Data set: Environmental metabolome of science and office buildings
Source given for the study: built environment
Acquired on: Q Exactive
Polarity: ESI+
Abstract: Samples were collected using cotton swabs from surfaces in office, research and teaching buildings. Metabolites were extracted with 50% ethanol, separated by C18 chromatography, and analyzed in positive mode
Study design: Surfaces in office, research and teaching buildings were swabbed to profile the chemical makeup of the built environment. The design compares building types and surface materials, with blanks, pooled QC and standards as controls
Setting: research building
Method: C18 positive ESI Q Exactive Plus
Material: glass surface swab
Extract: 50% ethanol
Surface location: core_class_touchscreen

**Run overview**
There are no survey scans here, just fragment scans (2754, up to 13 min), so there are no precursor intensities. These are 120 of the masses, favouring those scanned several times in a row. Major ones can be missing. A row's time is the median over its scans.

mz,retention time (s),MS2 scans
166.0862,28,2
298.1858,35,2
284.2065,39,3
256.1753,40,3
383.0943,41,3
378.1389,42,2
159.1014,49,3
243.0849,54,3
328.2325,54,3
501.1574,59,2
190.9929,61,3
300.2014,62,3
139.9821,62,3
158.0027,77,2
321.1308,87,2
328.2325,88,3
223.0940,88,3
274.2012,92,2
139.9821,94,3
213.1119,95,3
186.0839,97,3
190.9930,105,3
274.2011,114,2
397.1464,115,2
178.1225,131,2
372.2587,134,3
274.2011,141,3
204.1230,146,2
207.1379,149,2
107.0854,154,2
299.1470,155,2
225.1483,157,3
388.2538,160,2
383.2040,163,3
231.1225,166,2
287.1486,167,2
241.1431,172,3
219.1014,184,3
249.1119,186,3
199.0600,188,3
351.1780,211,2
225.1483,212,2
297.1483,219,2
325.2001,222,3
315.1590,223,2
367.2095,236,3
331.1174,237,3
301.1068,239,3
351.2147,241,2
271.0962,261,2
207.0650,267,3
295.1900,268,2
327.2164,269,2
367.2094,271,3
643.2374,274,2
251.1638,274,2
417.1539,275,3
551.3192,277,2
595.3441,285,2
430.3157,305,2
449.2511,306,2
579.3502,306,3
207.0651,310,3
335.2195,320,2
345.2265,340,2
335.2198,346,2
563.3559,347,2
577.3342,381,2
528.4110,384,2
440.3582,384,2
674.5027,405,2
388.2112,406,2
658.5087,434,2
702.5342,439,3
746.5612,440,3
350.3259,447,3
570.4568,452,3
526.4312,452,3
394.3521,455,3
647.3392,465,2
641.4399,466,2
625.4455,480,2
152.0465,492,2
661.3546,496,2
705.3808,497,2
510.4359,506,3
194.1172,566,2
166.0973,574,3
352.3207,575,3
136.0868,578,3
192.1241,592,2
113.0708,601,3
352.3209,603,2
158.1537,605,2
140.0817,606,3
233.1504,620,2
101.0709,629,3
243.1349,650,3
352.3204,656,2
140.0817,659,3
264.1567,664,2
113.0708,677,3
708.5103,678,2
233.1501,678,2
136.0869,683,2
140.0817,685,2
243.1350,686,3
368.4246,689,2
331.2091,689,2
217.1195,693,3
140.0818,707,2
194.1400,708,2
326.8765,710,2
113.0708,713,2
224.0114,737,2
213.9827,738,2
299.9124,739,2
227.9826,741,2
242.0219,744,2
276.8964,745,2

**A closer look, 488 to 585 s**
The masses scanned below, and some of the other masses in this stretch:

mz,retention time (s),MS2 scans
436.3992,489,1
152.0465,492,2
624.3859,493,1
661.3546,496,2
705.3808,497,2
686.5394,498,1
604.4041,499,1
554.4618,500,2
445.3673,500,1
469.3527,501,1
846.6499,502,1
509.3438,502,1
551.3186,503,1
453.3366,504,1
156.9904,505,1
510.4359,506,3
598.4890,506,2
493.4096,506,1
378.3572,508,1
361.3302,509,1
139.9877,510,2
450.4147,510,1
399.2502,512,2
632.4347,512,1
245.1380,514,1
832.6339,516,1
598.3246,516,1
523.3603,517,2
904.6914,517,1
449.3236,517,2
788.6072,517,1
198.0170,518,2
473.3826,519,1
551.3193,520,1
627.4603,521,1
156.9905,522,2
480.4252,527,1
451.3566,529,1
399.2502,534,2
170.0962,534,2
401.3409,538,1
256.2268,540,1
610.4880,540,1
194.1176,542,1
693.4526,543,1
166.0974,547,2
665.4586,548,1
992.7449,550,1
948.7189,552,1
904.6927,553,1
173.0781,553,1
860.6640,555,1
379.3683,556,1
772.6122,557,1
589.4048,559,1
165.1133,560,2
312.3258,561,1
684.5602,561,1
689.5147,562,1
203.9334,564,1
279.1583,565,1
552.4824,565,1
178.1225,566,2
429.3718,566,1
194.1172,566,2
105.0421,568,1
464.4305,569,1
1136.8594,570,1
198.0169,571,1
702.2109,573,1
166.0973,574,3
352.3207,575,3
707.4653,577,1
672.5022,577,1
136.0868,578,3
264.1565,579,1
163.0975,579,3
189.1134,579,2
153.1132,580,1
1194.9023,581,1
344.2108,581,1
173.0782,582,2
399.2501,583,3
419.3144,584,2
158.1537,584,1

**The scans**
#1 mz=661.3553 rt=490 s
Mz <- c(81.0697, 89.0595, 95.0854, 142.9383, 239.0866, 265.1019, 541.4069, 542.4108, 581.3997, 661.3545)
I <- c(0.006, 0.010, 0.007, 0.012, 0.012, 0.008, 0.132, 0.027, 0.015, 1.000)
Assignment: Neutral losses: SO3 to 581.3997. Fragments with one fitting formula: 95.0854 C7H11+, 89.0595 C4H9O2+. No formula scored well. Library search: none.

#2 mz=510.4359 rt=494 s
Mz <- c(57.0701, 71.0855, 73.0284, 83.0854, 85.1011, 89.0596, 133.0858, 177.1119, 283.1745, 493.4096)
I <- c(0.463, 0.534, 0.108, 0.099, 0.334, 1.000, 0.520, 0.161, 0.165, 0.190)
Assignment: [M+NH4]+ of C27H56O7; a weak lead is CCCCCCCCCCCCCCCOCCOCCOCCOCCOCCOCCO or something close to it. Class: Organooxygen compounds.
Peaks:
57.0701 C4H9+
71.0855 C5H11+
73.0284 C3H5O2+
83.0854 C6H11+
85.1011 C6H13+
283.1745 C12H27O7+
493.4096 C27H57O7+ (loss of NH3)

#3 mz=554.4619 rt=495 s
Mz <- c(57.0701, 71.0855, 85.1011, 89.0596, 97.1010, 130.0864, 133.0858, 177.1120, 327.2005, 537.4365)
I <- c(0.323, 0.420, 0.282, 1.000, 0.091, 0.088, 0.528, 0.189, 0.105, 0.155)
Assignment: [M+NH4]+ of C29H60O8; a weak lead is CCCCCCCCCCCCCCCOCCOCCOCCOCCOCCOCCOCCO or something close to it. Class: Organooxygen compounds.
Peaks:
57.0701 C4H9+
71.0855 C5H11+
85.1011 C6H13+
97.1010 C7H13+
327.2005 C14H31O8+
537.4365 C29H61O8+ (loss of NH3)

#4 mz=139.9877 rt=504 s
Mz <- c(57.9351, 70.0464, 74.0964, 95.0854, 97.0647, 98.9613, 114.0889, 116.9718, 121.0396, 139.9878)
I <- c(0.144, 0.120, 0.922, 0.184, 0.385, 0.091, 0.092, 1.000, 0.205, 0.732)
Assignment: Likely inorganic or metal-containing ion. A better scan would help confirm this.

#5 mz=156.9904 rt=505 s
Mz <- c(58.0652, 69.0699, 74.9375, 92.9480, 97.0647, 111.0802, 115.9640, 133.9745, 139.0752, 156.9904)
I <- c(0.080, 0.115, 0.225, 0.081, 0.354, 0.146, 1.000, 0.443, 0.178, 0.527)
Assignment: No formula scored well. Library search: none.

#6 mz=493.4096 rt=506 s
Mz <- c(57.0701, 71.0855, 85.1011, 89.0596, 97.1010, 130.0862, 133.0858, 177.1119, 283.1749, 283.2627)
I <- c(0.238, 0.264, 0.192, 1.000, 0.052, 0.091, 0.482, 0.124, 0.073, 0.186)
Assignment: Appears at about the same time as scan 2, and the two masses fit one molecule, C27H56O7, as [M+NH4]+ there and [M+H]+ here. [M+H]+ of C27H56O7; a weak lead is CCCCCCCCCCCCCCCOCCOCCOCCOCCOCCOCCO or something close to it. Class: Organooxygen compounds.
Peaks:
57.0701 C4H9+
71.0855 C5H11+
85.1011 C6H13+
97.1010 C7H13+
283.1749 C12H27O7+

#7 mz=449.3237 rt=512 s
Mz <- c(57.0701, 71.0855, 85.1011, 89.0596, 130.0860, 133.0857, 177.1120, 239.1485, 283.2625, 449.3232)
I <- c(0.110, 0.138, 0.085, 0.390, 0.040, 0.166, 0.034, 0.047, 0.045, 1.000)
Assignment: Ion formula probably C25H46NaO5+.
Peaks:
57.0701 C4H9+
71.0855 C5H11+
85.1011 C6H13+
283.2625 C18H35O2+ (loss of C7H11NaO3)
449.3232 C25H46NaO5+ (precursor)

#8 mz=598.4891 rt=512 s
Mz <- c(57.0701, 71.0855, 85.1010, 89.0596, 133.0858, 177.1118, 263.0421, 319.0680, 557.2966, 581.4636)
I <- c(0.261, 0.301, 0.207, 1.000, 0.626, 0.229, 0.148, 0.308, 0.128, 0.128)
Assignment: [M+NH4]+ of C31H64O9; a weak lead is CCCCCCCCCCCCCCCOCCOCCOCCOCCOCCOCCOCCOCCO or something close to it. Class: Organooxygen compounds.
Peaks:
57.0701 C4H9+
71.0855 C5H11+
85.1010 C6H13+
581.4636 C31H65O9+ (loss of NH3)
Structure candidates for C31H64O9 [M+NH4]+, most likely first:
CCCCCCCCCCCCCCCOCCOCCOCCOCCOCCOCCOCCOCCO 0.40
not listed 0.60

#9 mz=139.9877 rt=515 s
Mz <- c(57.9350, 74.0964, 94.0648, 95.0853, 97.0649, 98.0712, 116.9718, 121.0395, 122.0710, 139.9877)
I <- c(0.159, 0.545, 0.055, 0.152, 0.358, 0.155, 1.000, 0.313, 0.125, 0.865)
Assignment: Likely inorganic or metal-containing ion. A better scan would help confirm this.

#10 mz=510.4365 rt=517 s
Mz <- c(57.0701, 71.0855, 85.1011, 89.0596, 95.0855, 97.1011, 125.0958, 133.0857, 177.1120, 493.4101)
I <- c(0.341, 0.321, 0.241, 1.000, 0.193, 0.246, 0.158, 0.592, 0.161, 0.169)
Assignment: [M+NH4]+ of C27H56O7; a weak lead is CCCCCCCCCCCCCCCOCCOCCOCCOCCOCCOCCO or something close to it.
Peaks:
57.0701 C4H9+
71.0855 C5H11+
85.1011 C6H13+
95.0855 C7H11+
97.1011 C7H13+
125.0958 C8H13O+
493.4101 C27H57O7+ (loss of NH3)
Structure candidates for C27H56O7 [M+NH4]+, most likely first:
CCCCCCCCCCCCCCCOCCOCCOCCOCCOCCOCCO 0.33
not listed 0.67

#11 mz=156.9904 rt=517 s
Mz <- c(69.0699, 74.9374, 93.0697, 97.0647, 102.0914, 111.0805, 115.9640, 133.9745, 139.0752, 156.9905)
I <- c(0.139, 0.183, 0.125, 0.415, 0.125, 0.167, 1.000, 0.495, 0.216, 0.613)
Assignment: No formula scored well. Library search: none.

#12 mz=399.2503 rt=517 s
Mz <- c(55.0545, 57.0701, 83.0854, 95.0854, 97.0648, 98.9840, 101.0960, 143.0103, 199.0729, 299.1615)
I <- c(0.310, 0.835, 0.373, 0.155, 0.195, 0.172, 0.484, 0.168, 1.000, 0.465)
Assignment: [M+H]+ of C18H39O7P, probably Tri(butoxyethyl)phosphate, CCCCOCCOP(=O)(OCCOCCCC)OCCOCCCC. Class: Organic phosphoric acids and derivatives.
Peaks:
55.0545 C4H7+
57.0701 C4H9+
83.0854 C6H11+
95.0854 C7H11+
97.0648 C6H9O+
98.9840 H4O4P+
101.0960 C6H13O+
143.0103 C2H8O5P+
199.0729 C6H16O5P+
299.1615 C12H28O6P+ (loss of C6H12O)
Structure candidates for C18H39O7P [M+H]+, most likely first:
Tri(butoxyethyl)phosphate, CCCCOCCOP(=O)(OCCOCCCC)OCCOCCCC 0.77
not listed 0.23

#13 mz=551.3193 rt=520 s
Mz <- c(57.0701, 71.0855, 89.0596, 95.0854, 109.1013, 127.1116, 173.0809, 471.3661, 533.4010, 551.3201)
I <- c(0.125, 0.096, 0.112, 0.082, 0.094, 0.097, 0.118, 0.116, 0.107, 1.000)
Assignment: Ion formula probably C28H48NaO9+. A better scan would help confirm this.
Peaks:
57.0701 C4H9+
71.0855 C5H11+
89.0596 C4H9O2+
95.0854 C7H11+
109.1013 C8H13+
127.1116 C8H15O+
173.0809 C8H13O4+
551.3201 C28H48NaO9+ (precursor)

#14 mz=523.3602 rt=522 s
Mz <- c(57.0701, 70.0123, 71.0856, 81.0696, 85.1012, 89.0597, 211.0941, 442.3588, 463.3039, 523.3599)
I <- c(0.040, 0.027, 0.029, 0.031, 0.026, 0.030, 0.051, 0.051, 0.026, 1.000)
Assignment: Ion formula probably C28H52NaO7+.
Peaks:
57.0701 C4H9+
71.0856 C5H11+
81.0696 C6H9+
85.1012 C6H13+
211.0941 C9H16NaO4+
463.3039 C25H44NaO6+ (loss of C3H8O)
523.3599 C28H52NaO7+ (precursor)

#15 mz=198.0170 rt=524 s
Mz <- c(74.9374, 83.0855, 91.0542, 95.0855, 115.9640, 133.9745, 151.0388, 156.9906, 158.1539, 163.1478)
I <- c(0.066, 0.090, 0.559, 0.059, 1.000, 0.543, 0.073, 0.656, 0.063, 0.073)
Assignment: No formula scored well. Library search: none.

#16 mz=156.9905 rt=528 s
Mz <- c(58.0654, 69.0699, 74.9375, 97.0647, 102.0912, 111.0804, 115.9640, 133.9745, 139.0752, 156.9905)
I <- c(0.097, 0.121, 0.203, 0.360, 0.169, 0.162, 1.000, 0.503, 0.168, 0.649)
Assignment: Likely inorganic or metal-containing ion. A better scan would help confirm this.

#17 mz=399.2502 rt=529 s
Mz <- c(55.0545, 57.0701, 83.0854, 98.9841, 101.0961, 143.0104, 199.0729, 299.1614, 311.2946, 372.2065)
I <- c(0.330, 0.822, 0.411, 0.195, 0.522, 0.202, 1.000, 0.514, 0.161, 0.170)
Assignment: [M+H]+ of C18H39O7P, probably Tri(butoxyethyl)phosphate, CCCCOCCOP(=O)(OCCOCCCC)OCCOCCCC. Class: Organic phosphoric acids and derivatives.
Peaks:
55.0545 C4H7+
57.0701 C4H9+
83.0854 C6H11+
98.9841 H4O4P+
101.0961 C6H13O+
143.0104 C2H8O5P+
199.0729 C6H16O5P+
299.1614 C12H28O6P+ (loss of C6H12O)
Structure candidates for C18H39O7P [M+H]+, most likely first:
Tri(butoxyethyl)phosphate, CCCCOCCOP(=O)(OCCOCCCC)OCCOCCCC 0.77
not listed 0.23

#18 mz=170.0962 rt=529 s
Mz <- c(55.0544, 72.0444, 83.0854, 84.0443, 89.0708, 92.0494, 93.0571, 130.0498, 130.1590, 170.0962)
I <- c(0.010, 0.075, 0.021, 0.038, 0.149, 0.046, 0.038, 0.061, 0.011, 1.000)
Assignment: Ion formula C12H12N+; adduct and structure open.

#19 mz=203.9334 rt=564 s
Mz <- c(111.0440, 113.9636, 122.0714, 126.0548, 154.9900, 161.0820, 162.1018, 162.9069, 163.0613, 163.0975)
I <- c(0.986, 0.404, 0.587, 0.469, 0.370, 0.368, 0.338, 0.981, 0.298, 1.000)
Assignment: No formula scored well. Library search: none.

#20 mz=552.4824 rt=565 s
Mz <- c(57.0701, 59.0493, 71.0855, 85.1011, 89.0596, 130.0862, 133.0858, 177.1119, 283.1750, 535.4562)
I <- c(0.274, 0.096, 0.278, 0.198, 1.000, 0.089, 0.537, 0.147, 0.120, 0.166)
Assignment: [M+NH4]+ of C30H62O7; a weak lead is CCCCCCCCCCCCCCCCCCOCCOCCOCCOCCOCCOCCO or something close to it. Class: Organooxygen compounds.
Peaks:
57.0701 C4H9+
59.0493 C3H7O+
71.0855 C5H11+
85.1011 C6H13+
283.1750 C12H27O7+
535.4562 C30H63O7+ (loss of NH3)

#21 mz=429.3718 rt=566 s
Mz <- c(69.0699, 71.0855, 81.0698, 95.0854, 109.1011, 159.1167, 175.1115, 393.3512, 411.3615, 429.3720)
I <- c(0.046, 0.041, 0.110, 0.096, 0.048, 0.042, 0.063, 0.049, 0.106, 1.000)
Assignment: [M+H]+ of C29H48O2; a weak lead is CCC(CCC(C)C1CCC2C3C(=O)C=C4CC(O)CCC4(C)C3CCC12C)C(C)C or something close to it. Class: Steroids and steroid derivatives.
Peaks:
69.0699 C5H9+
71.0855 C5H11+
81.0698 C6H9+
95.0854 C7H11+
109.1011 C8H13+
159.1167 C12H15+
175.1115 C12H15O+
393.3512 C29H45+ (loss of 2 H2O)
411.3615 C29H47O+ (loss of H2O)
429.3720 C29H49O2+ (precursor)
Structure candidates for C29H48O2 [M+H]+, most likely first:
CCC(CCC(C)C1CCC2C3C(=O)C=C4CC(O)CCC4(C)C3CCC12C)C(C)C 0.12
6alpha-hydroxystigmast-4-en-3-one, CCC(CCC(C)C1CCC2C3CC(O)C4=CC(=O)CCC4(C)C3CCC12C)C(C)C 0.10
CCC(CCC(C)C1CCC2C3C(C=O)=C4CC(O)CCC4(C)C3CCC12C)C(C)C 0.05
not listed 0.73

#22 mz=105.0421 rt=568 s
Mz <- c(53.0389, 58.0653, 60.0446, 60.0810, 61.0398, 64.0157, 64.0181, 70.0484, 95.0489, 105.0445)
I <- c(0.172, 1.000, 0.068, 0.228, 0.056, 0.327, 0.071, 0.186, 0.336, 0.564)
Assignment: Fragments with one fitting formula: 60.0446 C2H6NO+, 53.0389 C4H5+. No formula scored well. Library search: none.

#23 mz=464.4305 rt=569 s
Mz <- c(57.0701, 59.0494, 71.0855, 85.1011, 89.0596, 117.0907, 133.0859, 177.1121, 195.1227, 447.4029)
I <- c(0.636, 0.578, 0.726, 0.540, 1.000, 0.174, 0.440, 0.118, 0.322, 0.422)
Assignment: [M+NH4]+ of C26H54O5; a weak lead is 2-[2-[2-(2-octadecoxyethoxy)ethoxy]ethoxy]ethanol, CCCCCCCCCCCCCCCCCCOCCOCCOCCOCCO or something close to it. Class: Organooxygen compounds.
Peaks:
57.0701 C4H9+
59.0494 C3H7O+
71.0855 C5H11+
85.1011 C6H13+
117.0907 C6H13O2+
195.1227 C8H19O5+
447.4029 C26H55O5+ (loss of NH3)
Structure candidates for C26H54O5 [M+NH4]+, most likely first:
2-[2-[2-(2-octadecoxyethoxy)ethoxy]ethoxy]ethanol, CCCCCCCCCCCCCCCCCCOCCOCCOCCOCCO 0.42
not listed 0.58

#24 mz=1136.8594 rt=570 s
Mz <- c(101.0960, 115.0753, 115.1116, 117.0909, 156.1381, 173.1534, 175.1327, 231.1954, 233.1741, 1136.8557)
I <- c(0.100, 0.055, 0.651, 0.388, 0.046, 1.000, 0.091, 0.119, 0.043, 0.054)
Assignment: Fragments with one fitting formula: 173.1534 C10H21O2+, 117.0909 C6H13O2+, 115.1116 C7H15O+, 115.0753 C6H11O2+, 101.0960 C6H13O+. No formula scored well. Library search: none.

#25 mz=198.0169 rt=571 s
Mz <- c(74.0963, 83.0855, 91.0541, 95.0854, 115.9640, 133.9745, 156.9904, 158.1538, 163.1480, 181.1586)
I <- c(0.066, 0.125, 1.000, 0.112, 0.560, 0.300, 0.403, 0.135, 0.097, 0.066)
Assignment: No formula scored well. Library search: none.

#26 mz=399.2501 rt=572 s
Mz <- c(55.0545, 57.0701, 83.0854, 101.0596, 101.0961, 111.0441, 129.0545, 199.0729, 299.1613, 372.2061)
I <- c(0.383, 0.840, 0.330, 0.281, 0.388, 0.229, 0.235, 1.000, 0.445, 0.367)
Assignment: Tentatively Tri(butoxyethyl)phosphate, CCCCOCCOP(=O)(OCCOCCCC)OCCOCCCC (C18H39O7P, [M+H]+). Class: Organic phosphoric acids and derivatives.
Peaks:
55.0545 C4H7+
57.0701 C4H9+
83.0854 C6H11+
101.0596 C5H9O2+
101.0961 C6H13O+
111.0441 C6H7O2+
129.0545 C6H9O3+
199.0729 C6H16O5P+
299.1613 C12H28O6P+ (loss of C6H12O)
Structure candidates for C18H39O7P [M+H]+, most likely first:
Tri(butoxyethyl)phosphate, CCCCOCCOP(=O)(OCCOCCCC)OCCOCCCC 0.52
not listed 0.48

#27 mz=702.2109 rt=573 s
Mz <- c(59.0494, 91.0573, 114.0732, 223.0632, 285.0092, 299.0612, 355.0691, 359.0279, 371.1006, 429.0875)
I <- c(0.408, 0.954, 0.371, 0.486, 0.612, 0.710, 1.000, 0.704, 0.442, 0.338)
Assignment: Likely siloxane background ion.

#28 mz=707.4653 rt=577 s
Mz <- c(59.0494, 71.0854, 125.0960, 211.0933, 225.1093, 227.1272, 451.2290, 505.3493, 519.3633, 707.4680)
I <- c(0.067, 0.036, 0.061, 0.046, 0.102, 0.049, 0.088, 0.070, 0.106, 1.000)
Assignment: Fragments with one fitting formula: 125.0960 C8H13O+, 71.0854 C5H11+, 59.0494 C3H7O+. No formula scored well. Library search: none.

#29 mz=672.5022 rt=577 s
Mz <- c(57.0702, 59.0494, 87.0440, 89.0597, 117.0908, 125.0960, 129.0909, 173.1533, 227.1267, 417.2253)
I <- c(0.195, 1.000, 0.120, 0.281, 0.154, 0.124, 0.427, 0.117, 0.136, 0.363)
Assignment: Ion formula probably C37H70NO9+.
Peaks:
57.0702 C4H9+
59.0494 C3H7O+
87.0440 C4H7O2+
117.0908 C6H13O2+
125.0960 C8H13O+
129.0909 C7H13O2+
173.1533 C10H21O2+
227.1267 C12H19O4+

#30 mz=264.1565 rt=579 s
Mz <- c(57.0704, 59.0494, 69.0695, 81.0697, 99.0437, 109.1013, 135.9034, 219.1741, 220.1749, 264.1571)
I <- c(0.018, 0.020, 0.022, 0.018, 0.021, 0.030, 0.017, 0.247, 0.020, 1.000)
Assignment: Likely siloxane background ion. A better scan would help confirm this.

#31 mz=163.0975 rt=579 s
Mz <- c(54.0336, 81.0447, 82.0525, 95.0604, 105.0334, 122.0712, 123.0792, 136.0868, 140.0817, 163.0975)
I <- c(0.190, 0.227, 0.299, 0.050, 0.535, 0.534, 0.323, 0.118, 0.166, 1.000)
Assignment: Ion formula C8H11N4+; adduct and structure open.
Peaks:
54.0336 C3H4N+ (loss of C5H7N3)
81.0447 C4H5N2+ (loss of C4H6N2)
95.0604 C5H7N2+ (loss of C3H4N2)
122.0712 C6H8N3+ (loss of C2H3N)
123.0792 C6H9N3+•
136.0868 C7H10N3+ (loss of HCN)
163.0975 C8H11N4+ (precursor)

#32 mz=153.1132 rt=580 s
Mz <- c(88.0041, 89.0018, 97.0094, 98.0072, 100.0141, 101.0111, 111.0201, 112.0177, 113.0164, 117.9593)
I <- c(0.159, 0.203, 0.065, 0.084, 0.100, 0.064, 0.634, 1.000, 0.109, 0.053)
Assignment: Ion formula C7H13N4+; adduct and structure open. A better scan would help confirm this. Some main peaks are unassigned, so the spectrum may be mixed.

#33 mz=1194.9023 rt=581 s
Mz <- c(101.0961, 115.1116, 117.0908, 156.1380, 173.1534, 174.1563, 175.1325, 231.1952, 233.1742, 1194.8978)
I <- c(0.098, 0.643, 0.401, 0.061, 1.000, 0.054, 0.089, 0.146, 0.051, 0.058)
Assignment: Fragments with one fitting formula: 173.1534 C10H21O2+, 156.1380 C9H18NO+, 117.0908 C6H13O2+, 115.1116 C7H15O+, 101.0961 C6H13O+. No formula scored well. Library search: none.

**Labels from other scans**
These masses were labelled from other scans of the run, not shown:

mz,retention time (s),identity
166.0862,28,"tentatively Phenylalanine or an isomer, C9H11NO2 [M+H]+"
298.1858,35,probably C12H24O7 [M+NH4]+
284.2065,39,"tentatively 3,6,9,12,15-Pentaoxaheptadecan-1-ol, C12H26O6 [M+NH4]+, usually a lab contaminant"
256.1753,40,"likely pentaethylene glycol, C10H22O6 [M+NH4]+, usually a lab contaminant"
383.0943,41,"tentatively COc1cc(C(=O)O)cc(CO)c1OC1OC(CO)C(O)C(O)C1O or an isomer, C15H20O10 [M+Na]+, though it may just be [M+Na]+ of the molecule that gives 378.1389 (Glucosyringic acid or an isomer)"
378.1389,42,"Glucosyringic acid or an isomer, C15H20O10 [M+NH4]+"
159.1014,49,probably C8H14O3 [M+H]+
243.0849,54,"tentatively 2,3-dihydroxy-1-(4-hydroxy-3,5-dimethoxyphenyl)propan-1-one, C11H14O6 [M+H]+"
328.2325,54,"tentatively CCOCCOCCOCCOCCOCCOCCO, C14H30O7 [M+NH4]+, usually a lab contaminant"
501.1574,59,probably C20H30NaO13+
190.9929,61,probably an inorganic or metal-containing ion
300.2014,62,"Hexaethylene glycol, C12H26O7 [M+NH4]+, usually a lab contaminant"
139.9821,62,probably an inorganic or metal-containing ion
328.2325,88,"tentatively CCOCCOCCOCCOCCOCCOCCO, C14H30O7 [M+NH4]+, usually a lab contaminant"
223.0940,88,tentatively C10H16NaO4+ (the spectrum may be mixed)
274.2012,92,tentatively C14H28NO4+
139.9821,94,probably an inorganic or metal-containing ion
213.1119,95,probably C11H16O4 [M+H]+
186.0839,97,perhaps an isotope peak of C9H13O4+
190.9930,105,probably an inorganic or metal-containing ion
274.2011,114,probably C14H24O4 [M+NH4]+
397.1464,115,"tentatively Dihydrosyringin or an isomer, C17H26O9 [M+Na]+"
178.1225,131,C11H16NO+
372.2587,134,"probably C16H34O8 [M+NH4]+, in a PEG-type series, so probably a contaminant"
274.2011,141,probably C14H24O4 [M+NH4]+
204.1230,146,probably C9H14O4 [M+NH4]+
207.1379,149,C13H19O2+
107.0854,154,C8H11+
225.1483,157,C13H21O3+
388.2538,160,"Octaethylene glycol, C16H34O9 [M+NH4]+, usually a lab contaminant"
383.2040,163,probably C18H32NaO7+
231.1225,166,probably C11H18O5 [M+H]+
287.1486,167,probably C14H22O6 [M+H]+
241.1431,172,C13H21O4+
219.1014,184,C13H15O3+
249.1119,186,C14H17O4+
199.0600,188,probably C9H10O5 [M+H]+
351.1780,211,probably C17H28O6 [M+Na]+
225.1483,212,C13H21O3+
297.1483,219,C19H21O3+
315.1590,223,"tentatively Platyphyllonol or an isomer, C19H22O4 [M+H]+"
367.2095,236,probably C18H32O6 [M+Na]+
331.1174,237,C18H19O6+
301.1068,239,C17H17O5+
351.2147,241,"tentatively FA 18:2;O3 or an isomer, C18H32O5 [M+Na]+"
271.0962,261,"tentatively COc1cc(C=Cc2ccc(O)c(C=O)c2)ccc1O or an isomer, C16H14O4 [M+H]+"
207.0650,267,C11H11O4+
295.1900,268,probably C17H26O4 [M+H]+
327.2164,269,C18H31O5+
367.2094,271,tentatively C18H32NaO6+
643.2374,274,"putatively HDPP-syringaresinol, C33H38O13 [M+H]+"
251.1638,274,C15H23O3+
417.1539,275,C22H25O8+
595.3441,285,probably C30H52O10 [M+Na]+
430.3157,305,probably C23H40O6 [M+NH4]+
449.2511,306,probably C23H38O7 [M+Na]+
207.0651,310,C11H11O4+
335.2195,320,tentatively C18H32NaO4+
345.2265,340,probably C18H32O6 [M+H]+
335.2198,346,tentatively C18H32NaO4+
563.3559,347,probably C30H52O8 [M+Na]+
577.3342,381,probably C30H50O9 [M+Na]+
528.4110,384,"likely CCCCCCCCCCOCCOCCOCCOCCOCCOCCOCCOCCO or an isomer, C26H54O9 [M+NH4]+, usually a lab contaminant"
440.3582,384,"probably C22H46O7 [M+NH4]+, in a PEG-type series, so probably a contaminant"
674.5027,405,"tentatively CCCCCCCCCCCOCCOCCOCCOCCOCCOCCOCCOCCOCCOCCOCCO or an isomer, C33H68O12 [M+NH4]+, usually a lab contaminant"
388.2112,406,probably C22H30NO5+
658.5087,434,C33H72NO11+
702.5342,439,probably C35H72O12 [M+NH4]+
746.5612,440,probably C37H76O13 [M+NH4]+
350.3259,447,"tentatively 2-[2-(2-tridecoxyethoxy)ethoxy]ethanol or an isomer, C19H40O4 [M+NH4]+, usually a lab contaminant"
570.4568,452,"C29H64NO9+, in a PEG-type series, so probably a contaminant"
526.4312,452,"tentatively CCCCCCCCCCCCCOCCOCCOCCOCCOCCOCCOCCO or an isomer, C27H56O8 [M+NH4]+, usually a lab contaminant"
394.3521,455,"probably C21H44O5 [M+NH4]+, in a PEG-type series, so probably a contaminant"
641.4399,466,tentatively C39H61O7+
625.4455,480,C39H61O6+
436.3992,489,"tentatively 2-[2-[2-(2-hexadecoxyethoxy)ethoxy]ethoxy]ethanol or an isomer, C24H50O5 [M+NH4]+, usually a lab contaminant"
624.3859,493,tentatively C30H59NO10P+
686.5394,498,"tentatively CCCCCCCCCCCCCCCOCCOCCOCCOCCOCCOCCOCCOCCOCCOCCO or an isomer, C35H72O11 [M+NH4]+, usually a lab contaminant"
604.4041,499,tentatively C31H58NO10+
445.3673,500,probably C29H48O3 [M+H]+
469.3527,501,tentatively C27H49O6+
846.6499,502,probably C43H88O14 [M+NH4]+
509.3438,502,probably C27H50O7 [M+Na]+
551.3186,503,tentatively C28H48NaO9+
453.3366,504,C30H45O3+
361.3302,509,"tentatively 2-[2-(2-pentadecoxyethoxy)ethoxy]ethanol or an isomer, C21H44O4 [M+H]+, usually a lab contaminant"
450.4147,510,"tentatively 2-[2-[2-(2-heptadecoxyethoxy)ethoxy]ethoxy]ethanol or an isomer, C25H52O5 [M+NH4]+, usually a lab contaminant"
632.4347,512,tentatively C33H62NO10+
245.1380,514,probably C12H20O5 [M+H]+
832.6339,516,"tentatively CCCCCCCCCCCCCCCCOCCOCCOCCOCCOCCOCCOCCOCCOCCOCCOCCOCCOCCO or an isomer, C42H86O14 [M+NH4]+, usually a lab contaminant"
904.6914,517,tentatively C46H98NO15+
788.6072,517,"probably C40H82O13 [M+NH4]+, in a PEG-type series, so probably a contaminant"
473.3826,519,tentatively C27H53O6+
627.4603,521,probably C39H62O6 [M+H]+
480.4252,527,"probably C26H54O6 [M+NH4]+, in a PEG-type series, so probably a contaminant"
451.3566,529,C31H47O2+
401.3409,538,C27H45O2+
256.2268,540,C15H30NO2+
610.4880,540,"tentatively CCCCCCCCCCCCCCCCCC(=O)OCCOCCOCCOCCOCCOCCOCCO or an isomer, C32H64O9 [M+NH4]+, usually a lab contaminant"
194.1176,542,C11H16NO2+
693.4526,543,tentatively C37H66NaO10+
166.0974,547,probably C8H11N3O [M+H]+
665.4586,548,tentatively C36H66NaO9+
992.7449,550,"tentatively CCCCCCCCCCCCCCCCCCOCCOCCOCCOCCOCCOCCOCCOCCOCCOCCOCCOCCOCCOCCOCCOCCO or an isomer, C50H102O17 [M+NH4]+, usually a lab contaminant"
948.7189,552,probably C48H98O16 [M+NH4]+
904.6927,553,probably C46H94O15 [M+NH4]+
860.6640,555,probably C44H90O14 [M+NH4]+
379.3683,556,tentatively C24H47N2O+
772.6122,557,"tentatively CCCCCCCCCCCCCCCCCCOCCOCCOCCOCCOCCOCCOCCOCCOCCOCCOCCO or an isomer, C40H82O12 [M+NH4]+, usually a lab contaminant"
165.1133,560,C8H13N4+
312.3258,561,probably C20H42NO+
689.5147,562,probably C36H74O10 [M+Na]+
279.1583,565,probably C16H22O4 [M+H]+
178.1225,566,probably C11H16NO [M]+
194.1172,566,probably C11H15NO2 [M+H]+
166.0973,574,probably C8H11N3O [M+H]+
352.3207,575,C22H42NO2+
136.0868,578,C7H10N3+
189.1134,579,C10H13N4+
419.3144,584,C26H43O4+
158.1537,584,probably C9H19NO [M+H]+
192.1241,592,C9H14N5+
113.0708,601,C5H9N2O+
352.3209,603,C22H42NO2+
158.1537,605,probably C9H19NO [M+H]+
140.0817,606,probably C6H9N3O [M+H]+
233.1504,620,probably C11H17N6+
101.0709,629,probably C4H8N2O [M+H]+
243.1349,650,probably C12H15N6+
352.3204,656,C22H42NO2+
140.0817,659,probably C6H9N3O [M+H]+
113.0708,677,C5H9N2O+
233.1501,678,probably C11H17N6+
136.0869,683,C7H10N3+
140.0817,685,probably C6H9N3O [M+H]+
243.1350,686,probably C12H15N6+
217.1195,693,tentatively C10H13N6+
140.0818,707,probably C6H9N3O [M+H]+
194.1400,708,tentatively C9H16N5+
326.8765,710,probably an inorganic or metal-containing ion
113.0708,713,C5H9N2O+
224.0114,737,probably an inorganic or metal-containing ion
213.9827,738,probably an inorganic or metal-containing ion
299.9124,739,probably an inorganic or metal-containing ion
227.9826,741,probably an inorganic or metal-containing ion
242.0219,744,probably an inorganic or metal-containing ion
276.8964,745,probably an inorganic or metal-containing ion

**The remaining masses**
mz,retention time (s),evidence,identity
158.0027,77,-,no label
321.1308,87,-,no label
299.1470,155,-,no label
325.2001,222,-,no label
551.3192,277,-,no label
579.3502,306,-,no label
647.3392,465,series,"probably a PEG-type polymer or detergent, one of a series with steps of C2H4O"
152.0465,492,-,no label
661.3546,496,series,"probably a PEG-type polymer or detergent, one of a series with steps of C2H4O"
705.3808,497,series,"probably a PEG-type polymer or detergent, one of a series with steps of C2H4O"
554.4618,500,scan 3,"tentatively CCCCCCCCCCCCCCCOCCOCCOCCOCCOCCOCCOCCO or an isomer, C29H60O8 [M+NH4]+, usually a lab contaminant"
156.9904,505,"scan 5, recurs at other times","no label (perhaps background, or a peak's tail)"
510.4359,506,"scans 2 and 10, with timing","probably [M+NH4]+ of the molecule that gives 493.4096 (tentatively CCCCCCCCCCCCCCCOCCOCCOCCOCCOCCOCCO or an isomer), usually a lab contaminant"
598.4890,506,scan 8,"tentatively CCCCCCCCCCCCCCCOCCOCCOCCOCCOCCOCCOCCOCCO or an isomer, C31H64O9 [M+NH4]+, usually a lab contaminant"
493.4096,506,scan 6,"tentatively CCCCCCCCCCCCCCCOCCOCCOCCOCCOCCOCCO or an isomer, C27H56O7 [M+H]+, usually a lab contaminant"
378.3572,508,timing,"probably [M+NH4]+ of the molecule that gives 361.3302 (tentatively 2-[2-(2-pentadecoxyethoxy)ethoxy]ethanol or an isomer), usually a lab contaminant"
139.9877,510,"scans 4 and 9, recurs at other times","probably an inorganic or metal-containing ion (perhaps background, or a peak's tail)"
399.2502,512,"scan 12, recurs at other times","likely Tri(butoxyethyl)phosphate, C18H39O7P [M+H]+, usually a lab contaminant (perhaps background, or a peak's tail)"
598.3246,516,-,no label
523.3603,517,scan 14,tentatively C28H52NaO7+
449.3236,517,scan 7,tentatively C25H46NaO5+
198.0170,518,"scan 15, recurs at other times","no label (perhaps background, or a peak's tail)"
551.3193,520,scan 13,tentatively C28H48NaO9+
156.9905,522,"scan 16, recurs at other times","probably an inorganic or metal-containing ion (perhaps background, or a peak's tail)"
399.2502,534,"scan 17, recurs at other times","likely Tri(butoxyethyl)phosphate, C18H39O7P [M+H]+, usually a lab contaminant (perhaps background, or a peak's tail)"
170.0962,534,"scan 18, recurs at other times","probably C12H12N+ (perhaps background, or a peak's tail)"
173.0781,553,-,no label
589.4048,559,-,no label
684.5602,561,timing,probably [M+NH4]+ of the molecule that gives 689.5147 (C36H74O10)
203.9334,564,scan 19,no label
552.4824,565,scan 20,"tentatively CCCCCCCCCCCCCCCCCCOCCOCCOCCOCCOCCOCCO or an isomer, C30H62O7 [M+NH4]+, usually a lab contaminant"
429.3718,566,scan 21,"tentatively CCC(CCC(C)C1CCC2C3C(=O)C=C4CC(O)CCC4(C)C3CCC12C)C(C)C or an isomer, C29H48O2 [M+H]+"
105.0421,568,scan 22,no label
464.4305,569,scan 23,"tentatively 2-[2-[2-(2-octadecoxyethoxy)ethoxy]ethoxy]ethanol or an isomer, C26H54O5 [M+NH4]+, usually a lab contaminant"
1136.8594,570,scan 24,no label
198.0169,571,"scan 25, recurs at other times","no label (perhaps background, or a peak's tail)"
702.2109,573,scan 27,probably a siloxane background ion
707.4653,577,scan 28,no label
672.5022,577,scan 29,tentatively C37H70NO9+
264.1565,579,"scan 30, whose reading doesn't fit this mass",no label
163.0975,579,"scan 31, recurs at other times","C8H11N4+ (perhaps background, or a peak's tail)"
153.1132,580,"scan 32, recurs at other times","probably C7H13N4+ (the spectrum may be mixed) (perhaps background, or a peak's tail)"
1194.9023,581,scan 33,no label
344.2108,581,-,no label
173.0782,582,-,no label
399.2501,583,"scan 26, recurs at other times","tentatively Tri(butoxyethyl)phosphate, C18H39O7P [M+H]+, usually a lab contaminant (perhaps background, or a peak's tail)"
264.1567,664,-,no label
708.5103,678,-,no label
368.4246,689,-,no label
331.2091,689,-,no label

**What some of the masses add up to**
- At 506 s, 2 masses probably come from one molecule, tentatively CCCCCCCCCCCCCCCOCCOCCOCCOCCOCCOCCO or an isomer (C27H56O7), usually a lab contaminant: 493.4096 [M+H]+ and 510.4359 [M+NH4]+.
- At 509 s, 2 masses probably come from one molecule, tentatively 2-[2-(2-pentadecoxyethoxy)ethoxy]ethanol or an isomer (C21H44O4), usually a lab contaminant: 361.3302 [M+H]+ and 378.3572 [M+NH4]+.
- At 562 s, 2 masses probably come from one molecule, C36H74O10: 689.5147 [M+Na]+ and 684.5602 [M+NH4]+.